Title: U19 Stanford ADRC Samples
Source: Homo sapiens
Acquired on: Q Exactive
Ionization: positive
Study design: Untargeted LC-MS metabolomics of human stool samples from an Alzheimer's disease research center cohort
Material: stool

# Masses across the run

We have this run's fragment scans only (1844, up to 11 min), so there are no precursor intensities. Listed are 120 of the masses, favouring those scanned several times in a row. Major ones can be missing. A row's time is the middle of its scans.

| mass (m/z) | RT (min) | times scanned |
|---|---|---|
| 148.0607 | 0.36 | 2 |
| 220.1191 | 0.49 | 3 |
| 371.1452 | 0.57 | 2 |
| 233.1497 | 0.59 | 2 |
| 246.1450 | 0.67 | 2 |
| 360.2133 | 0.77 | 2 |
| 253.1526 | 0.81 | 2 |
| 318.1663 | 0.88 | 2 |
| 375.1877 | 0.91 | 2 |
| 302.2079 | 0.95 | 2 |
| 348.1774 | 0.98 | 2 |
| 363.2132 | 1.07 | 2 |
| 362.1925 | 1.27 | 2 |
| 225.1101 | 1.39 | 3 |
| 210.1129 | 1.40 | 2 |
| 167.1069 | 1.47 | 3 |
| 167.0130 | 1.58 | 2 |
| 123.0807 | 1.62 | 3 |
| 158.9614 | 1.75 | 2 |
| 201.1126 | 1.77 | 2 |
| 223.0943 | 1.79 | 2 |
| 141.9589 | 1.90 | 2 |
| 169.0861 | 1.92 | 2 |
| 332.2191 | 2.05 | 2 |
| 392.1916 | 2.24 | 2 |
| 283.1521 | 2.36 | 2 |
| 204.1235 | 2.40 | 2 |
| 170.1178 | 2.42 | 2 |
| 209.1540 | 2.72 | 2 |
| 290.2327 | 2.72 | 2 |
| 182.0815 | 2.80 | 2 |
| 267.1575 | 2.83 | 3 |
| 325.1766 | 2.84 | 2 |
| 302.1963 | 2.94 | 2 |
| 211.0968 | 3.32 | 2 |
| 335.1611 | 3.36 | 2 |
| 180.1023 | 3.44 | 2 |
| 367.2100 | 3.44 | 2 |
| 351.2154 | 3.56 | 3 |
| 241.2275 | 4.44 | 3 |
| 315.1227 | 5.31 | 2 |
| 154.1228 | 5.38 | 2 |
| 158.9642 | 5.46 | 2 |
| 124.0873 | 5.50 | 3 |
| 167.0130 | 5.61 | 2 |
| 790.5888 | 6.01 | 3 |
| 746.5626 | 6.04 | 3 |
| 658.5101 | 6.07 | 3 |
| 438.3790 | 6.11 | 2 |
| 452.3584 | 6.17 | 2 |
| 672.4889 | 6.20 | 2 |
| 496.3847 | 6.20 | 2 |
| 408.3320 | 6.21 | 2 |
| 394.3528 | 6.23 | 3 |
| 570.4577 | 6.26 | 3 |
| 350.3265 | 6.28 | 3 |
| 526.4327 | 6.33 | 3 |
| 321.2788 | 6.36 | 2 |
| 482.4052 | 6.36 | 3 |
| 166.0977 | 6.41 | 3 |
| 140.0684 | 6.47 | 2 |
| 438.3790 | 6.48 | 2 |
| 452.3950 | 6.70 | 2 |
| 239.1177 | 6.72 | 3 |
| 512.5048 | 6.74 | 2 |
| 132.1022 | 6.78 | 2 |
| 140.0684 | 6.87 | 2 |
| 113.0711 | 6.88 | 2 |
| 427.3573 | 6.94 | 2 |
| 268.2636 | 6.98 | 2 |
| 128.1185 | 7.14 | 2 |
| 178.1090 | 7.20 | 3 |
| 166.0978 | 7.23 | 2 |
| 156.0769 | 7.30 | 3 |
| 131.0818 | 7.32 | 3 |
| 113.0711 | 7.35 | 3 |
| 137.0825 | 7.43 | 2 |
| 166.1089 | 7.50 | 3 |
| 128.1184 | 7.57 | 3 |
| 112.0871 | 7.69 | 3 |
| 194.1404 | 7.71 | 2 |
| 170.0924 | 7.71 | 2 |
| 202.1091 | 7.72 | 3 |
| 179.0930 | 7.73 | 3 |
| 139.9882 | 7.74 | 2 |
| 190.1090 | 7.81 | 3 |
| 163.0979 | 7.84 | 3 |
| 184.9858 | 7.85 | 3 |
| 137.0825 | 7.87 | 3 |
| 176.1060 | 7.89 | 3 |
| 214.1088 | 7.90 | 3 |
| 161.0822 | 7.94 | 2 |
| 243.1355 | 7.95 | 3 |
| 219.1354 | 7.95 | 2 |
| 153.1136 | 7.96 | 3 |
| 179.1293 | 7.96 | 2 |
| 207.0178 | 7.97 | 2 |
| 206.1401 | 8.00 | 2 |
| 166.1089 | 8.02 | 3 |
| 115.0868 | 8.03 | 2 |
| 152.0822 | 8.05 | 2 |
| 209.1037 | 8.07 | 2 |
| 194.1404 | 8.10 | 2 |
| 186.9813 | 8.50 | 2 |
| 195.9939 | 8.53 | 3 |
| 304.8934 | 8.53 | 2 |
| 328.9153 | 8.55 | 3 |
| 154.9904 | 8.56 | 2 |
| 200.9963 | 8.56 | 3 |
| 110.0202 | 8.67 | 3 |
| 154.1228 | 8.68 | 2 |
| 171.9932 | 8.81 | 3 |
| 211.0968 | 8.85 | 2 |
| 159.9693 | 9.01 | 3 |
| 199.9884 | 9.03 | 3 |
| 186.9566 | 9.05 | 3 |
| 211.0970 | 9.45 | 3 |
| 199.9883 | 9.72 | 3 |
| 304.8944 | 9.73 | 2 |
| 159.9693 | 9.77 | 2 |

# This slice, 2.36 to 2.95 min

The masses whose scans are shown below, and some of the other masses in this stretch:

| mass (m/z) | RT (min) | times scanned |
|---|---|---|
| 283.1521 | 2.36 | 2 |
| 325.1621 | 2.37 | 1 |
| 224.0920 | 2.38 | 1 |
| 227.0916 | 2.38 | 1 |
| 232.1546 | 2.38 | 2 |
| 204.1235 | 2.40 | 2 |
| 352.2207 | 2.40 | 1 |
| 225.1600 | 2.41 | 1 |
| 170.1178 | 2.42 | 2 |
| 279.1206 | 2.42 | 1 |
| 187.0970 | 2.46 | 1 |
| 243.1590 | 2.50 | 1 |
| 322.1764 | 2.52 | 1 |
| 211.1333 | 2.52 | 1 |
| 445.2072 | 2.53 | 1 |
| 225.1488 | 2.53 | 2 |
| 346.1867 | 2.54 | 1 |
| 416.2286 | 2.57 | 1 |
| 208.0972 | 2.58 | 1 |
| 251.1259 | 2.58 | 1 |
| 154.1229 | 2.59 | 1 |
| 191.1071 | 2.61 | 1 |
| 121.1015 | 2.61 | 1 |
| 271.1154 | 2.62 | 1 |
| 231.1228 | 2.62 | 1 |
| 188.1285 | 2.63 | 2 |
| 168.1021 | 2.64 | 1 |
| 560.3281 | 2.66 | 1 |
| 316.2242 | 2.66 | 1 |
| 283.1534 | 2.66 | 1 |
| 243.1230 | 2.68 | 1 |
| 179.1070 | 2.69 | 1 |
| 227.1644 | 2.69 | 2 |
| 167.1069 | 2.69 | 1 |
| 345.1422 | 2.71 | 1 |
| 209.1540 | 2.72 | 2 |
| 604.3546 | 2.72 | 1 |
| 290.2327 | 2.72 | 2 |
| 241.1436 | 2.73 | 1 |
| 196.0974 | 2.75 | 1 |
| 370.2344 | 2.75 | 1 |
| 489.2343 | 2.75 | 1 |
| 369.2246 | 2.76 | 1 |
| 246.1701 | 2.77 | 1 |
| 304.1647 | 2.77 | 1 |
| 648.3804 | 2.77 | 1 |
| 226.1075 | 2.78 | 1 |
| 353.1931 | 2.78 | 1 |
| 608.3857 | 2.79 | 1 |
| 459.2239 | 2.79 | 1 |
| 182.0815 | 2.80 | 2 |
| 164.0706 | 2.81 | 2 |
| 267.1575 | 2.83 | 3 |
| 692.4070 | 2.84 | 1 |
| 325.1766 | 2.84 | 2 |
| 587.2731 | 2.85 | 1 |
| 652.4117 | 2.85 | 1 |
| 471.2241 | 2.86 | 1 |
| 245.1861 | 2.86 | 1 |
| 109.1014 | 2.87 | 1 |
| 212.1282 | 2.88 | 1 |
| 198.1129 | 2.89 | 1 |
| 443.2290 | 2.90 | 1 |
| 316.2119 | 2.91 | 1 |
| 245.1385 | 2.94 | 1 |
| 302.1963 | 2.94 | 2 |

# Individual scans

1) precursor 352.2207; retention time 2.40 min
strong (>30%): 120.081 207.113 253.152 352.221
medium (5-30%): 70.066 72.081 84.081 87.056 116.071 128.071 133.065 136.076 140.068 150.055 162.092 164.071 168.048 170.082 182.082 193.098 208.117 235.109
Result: Fragments: 253.152 C11H22N2NaO3+, 182.082 C9H12NO3+, 133.065 C9H9O+, 120.081 C8H10N+. Likely formula C16H31N3O4 ([M+Na]+, ion C16H31N3NaO4+). Estimated probability 0.83.

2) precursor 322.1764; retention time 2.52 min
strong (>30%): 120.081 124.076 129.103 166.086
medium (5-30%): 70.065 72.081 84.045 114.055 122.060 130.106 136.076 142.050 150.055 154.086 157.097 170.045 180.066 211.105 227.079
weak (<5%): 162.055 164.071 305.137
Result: Assigned ions: 129.103 C6H13N2O+, 124.076 C7H10NO+, 120.081 C8H10N+. Likely formula C16H23N3O4 ([M+H]+, ion C16H24N3O4+). Estimated probability 0.95.

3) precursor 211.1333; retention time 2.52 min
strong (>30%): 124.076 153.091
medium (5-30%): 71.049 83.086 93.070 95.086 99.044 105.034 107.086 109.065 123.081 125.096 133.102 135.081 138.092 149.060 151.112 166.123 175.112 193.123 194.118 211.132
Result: Peaks explained: 153.091 C9H13O2+, 135.081 C9H11O+, 133.102 C10H13+, 109.065 C7H9O+, 99.044 C5H7O2+, 83.086 C6H11+. Likely formula C12H18O3 ([M+H]+, ion C12H19O3+). Estimated probability 0.91.

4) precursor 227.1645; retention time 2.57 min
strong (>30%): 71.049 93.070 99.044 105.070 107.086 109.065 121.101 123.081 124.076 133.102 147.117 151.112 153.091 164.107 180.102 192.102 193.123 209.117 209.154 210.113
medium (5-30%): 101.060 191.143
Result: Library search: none. No confident formula. Neutral losses: H2O to 209.154, 2 H2O to 191.143. By mass alone: 151.112 C10H15O+, 123.081 C8H11O+, 107.086 C8H11+, 99.044 C5H7O2+, 71.049 C4H7O+.

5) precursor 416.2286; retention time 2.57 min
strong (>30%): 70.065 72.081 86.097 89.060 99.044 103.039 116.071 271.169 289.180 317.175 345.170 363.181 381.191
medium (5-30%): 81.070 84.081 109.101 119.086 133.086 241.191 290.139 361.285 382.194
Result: Peaks explained: 381.191 C20H29O7+, 363.181 C20H27O6+, 345.170 C20H25O5+, 317.175 C19H25O4+, 99.044 C5H7O2+, 89.060 C4H9O2+. Ion formula C20H34NO8+; adduct and structure open. Estimated probability 0.98.

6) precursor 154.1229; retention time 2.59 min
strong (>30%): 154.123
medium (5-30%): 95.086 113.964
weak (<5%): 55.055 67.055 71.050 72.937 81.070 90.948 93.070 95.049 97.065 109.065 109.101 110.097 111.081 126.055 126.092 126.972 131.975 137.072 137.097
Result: Assigned product ions: 109.065 C7H9O+, 97.065 C6H9O+, 95.086 C7H11+. Ion formula C9H16NO+; adduct and structure open. Estimated probability 0.90.
Structure candidates for C9H17NO2 [M+H-H2O]+, most likely first:
- gabapentin, NCC1(CC(=O)O)CCCCC1: 28%
- something else: 72%

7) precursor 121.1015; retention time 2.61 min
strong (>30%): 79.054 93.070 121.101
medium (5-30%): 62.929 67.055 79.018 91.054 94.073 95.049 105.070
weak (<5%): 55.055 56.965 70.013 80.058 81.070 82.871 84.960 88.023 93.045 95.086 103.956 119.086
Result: Assigned product ions: 93.070 C7H9+, 79.054 C6H7+, 67.055 C5H7+. Ion formula C9H13+; adduct and structure open. Possibly formed in the source. Estimated probability 0.93.

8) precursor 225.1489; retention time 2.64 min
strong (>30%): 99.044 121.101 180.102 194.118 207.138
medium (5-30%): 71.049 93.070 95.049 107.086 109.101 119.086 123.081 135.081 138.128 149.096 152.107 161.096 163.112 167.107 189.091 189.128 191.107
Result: Fragments: 207.138 C13H19O2+, 121.101 C9H13+, 99.044 C5H7O2+. Likely formula C13H20O3 ([M+H]+, ion C13H21O3+). Estimated probability 0.83.

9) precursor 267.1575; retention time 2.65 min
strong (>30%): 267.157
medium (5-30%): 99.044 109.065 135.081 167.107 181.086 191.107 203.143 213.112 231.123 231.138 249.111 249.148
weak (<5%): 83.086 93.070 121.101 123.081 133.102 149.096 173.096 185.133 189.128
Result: Likely formula C13H24O4 ([M+Na]+, ion C13H24NaO4+). This scan alone may not settle the call. Estimated probability 0.73.

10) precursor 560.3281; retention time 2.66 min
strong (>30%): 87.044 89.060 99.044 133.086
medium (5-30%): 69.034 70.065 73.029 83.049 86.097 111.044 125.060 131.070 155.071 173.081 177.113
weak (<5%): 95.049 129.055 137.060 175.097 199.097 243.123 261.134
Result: Assigned product ions: 155.071 C8H11O3+, 133.086 C6H13O3+, 111.044 C6H7O2+, 99.044 C5H7O2+, 89.060 C4H9O2+, 87.044 C4H7O2+. Likely formula C24H46O13 ([M+NH4]+, ion C24H50NO13+). Estimated probability 0.98.

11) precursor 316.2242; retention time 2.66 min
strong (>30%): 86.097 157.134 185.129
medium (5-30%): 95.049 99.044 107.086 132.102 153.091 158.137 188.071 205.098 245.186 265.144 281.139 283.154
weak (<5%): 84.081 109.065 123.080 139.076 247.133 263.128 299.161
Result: Fragments: 157.134 C8H17N2O+, 86.097 C5H12N+. Likely formula C15H29N3O4 ([M+H]+, ion C15H30N3O4+). Estimated probability 0.94.
Structure candidates for C15H29N3O4 [M+H]+, most likely first:
- Ala-Ile-Ile, CCC(C)C(NC(=O)C(NC(=O)C(C)N)C(C)CC)C(=O)O: 8%
- Ala-Ile-Leu, CCC(C)C(NC(=O)C(C)N)C(=O)NC(CC(C)C)C(=O)O: 6%
- Ala-Leu-Ile, CCC(C)C(NC(=O)C(CC(C)C)NC(=O)C(C)N)C(=O)O: 5%
- Ala-Leu-Leu, CC(C)CC(NC(=O)C(CC(C)C)NC(=O)C(C)N)C(=O)O: 3%
- something else: 78%

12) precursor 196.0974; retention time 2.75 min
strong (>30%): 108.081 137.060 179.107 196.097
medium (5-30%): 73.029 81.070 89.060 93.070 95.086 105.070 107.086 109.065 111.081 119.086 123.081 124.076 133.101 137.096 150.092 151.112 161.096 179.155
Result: Assigned product ions: 137.060 C8H9O2+, 108.081 C7H10N+. Likely formula C10H13NO3 ([M+H]+, ion C10H14NO3+). Estimated probability 0.83.

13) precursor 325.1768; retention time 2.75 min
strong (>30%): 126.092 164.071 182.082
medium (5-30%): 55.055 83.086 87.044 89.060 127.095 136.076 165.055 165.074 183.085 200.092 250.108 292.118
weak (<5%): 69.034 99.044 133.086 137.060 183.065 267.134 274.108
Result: Assigned ions: 182.082 C9H12NO3+, 164.071 C9H10NO2+, 126.092 C7H12NO+. Tentative composition C16H25N2O5+. Estimated probability 0.58.

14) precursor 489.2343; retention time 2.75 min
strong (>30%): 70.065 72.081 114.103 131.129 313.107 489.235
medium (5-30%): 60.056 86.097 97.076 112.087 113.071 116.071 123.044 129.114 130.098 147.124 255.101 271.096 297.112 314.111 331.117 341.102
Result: Fragment formulas: 114.103 C5H12N3+, 72.081 C4H10N+. Likely formula C24H32N4O7 ([M+H]+, ion C24H33N4O7+). Estimated probability 0.94.

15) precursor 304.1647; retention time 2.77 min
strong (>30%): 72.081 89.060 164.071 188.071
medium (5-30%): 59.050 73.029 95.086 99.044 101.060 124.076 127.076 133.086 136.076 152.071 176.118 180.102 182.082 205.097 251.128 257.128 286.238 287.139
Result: Assigned product ions: 164.071 C9H10NO2+, 72.081 C4H10N+. [M+H]+ of C16H21N3O3; a weak lead is Val-trp, CC(C)C(N)C(=O)NC(Cc1c[nH]c2ccccc12)C(=O)O or something close to it. Estimated probability 0.52.

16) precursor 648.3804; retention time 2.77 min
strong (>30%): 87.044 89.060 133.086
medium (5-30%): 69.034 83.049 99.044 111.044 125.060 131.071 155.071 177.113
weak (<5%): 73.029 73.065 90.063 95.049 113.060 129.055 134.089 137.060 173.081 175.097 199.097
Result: Peaks explained: 133.086 C6H13O3+, 89.060 C4H9O2+. Likely formula C28H54O15 ([M+NH4]+, ion C28H58NO15+). Estimated probability 0.96.
Structure candidates for C28H54O15 [M+NH4]+, most likely first:
- OCCOCCOCCOCCOCCOCCOC1COC2C(OCCOCCOCCOCCOCCO)COC12 (in silico): 14%
- something else: 86%

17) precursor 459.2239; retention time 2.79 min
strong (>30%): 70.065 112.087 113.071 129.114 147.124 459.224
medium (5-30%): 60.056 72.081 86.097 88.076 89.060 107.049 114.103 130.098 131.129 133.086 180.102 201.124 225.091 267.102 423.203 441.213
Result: Tentative composition C23H31N4O6+. Another ion of the same compound would help confirm this. Estimated probability 0.63.

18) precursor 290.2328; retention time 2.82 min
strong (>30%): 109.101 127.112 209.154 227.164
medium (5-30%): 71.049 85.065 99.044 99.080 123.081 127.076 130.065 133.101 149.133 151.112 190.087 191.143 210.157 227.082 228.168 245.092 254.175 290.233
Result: Likely formula C15H28O4 ([M+NH4]+, ion C15H32NO4+). Estimated probability 0.84.

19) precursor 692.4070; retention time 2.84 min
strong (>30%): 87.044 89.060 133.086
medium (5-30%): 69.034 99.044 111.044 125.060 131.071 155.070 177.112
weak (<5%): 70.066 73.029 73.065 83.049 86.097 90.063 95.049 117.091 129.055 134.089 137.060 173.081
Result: Fragments: 133.086 C6H13O3+, 99.044 C5H7O2+, 89.060 C4H9O2+, 87.044 C4H7O2+. Likely formula C30H58O16 ([M+NH4]+, ion C30H62NO16+). Estimated probability 0.95.

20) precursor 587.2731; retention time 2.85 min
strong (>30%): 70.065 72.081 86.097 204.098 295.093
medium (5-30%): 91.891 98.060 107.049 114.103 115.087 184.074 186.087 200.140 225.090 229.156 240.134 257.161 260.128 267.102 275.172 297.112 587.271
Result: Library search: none. No confident formula. By mass alone: 115.087 C5H11N2O+, 114.103 C5H12N3+, 86.097 C5H12N+, 72.081 C4H10N+, 70.065 C4H8N+.

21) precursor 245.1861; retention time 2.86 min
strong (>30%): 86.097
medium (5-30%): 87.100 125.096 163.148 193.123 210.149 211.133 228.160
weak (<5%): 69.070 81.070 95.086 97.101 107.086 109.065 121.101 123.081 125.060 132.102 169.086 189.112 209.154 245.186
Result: Assigned ions: 228.160 C12H22NO3+, 86.097 C5H12N+. Likely formula C12H24N2O3 ([M+H]+, ion C12H25N2O3+). Estimated probability 0.99.
Structure candidates for C12H24N2O3 [M+H]+, most likely first:
- H-Leu-Ile-OH, CCC(C)C(NC(=O)C(N)CC(C)C)C(=O)O: 5%
- Leucylleucine, CC(C)CC(N)C(=O)NC(CC(C)C)C(=O)O: 5%
- something else: 90%

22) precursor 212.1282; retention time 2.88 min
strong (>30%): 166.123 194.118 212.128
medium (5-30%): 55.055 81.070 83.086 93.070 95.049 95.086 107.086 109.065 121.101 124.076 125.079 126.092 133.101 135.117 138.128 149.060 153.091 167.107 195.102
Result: Fragment formulas: 194.118 C11H16NO2+, 166.123 C10H16NO+, 83.086 C6H11+. Ion formula C11H18NO3+; adduct and structure open. Estimated probability 0.99.

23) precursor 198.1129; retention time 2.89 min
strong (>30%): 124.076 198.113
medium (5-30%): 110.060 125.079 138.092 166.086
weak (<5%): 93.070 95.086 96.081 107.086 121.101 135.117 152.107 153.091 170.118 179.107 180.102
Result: Peaks explained: 180.102 C10H14NO2+, 166.086 C9H12NO2+, 138.092 C8H12NO+, 124.076 C7H10NO+, 110.060 C6H8NO+. Likely formula C10H15NO3 ([M+H]+, ion C10H16NO3+). Estimated probability 0.75.
Structure candidates for C10H15NO3 [M+H]+, most likely first:
- 2-Carbomethoxytropinone, COC(=O)C1C(=O)CC2CCC1N2C: 7%
- (4-ethyl-1-methyl-5-oxo-2H-pyrrol-2-yl) propanoate, CCC(=O)OC1C=C(CC)C(=O)N1C: 3%
- something else: 90%

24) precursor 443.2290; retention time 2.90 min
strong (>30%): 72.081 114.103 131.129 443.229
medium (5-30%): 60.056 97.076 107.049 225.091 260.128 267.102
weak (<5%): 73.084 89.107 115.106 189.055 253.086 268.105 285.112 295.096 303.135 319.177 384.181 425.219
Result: Assigned ions: 114.103 C5H12N3+, 72.081 C4H10N+. Likely formula C23H30N4O5 ([M+H]+, ion C23H31N4O5+). Estimated probability 0.99.

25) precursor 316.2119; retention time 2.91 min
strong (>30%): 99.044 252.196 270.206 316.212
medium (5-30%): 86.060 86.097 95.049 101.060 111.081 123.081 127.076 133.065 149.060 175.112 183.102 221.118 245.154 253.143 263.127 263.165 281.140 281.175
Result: Peaks explained: 270.206 C15H28NO3+, 252.196 C15H26NO2+, 99.044 C5H7O2+, 86.060 C4H8NO+. Tentative composition C16H30NO5+. Estimated probability 0.87.

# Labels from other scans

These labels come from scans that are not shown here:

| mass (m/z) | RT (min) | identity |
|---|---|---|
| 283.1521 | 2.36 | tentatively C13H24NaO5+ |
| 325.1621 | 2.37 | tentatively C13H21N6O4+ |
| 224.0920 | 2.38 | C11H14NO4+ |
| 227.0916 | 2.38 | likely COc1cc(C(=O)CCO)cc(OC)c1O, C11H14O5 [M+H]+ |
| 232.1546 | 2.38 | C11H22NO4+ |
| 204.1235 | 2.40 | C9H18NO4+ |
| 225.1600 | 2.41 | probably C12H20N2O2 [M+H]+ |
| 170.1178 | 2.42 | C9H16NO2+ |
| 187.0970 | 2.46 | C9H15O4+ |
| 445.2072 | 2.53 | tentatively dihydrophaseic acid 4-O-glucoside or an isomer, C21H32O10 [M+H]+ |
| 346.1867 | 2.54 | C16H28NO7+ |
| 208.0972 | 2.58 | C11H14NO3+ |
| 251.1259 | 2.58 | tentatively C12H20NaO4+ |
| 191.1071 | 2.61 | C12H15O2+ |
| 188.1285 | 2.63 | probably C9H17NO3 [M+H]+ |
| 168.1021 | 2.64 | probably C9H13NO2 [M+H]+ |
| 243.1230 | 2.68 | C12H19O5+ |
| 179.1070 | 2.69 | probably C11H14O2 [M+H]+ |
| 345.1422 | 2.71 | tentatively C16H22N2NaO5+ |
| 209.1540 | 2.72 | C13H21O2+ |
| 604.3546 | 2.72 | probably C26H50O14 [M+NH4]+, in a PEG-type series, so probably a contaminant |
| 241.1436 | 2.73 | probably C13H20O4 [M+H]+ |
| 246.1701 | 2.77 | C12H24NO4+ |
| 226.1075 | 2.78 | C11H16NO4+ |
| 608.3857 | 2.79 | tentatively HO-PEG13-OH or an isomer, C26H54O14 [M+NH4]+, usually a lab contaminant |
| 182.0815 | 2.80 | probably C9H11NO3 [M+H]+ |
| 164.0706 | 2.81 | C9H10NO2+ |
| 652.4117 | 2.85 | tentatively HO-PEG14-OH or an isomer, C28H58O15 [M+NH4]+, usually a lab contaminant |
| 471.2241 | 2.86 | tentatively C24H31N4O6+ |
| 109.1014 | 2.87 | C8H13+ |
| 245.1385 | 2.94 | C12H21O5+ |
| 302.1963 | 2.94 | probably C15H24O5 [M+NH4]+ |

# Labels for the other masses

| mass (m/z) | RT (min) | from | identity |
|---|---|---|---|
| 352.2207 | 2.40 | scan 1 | probably C16H31N3O4 [M+Na]+ |
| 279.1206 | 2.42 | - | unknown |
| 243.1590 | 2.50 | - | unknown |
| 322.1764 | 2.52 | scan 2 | probably C16H23N3O4 [M+H]+ |
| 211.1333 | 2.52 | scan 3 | probably C12H18O3 [M+H]+ |
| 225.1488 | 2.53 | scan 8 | probably C13H20O3 [M+H]+ |
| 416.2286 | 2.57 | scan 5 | C20H34NO8+ |
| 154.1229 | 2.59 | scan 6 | C9H16NO+ |
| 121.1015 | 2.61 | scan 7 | C9H13+ |
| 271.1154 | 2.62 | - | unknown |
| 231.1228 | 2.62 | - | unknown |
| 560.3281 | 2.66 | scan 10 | probably C24H46O13 [M+NH4]+, in a PEG-type series, so probably a contaminant |
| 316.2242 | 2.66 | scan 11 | probably C15H29N3O4 [M+H]+ |
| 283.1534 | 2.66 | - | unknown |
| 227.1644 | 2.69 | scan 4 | unknown |
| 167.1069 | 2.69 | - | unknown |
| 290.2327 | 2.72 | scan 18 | probably C15H28O4 [M+NH4]+ |
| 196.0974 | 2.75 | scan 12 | probably C10H13NO3 [M+H]+ |
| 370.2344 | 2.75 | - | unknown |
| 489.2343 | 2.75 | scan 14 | probably C24H32N4O7 [M+H]+ |
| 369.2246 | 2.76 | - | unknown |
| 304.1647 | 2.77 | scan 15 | tentatively Val-trp or an isomer, C16H21N3O3 [M+H]+ |
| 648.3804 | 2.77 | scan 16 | probably C28H54O15 [M+NH4]+, in a PEG-type series, so probably a contaminant |
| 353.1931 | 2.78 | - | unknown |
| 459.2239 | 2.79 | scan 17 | tentatively C23H31N4O6+ |
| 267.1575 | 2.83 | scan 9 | probably C13H24O4 [M+Na]+ |
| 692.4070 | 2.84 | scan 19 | probably C30H58O16 [M+NH4]+, in a PEG-type series, so probably a contaminant |
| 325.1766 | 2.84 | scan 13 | tentatively C16H25N2O5+ |
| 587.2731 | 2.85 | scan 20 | unknown |
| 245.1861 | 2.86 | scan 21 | probably C12H24N2O3 [M+H]+ |
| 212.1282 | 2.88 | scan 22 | C11H18NO3+ |
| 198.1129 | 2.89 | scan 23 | probably C10H15NO3 [M+H]+ |
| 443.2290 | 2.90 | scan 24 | probably C23H30N4O5 [M+H]+ |
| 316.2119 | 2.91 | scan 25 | tentatively C16H30NO5+ |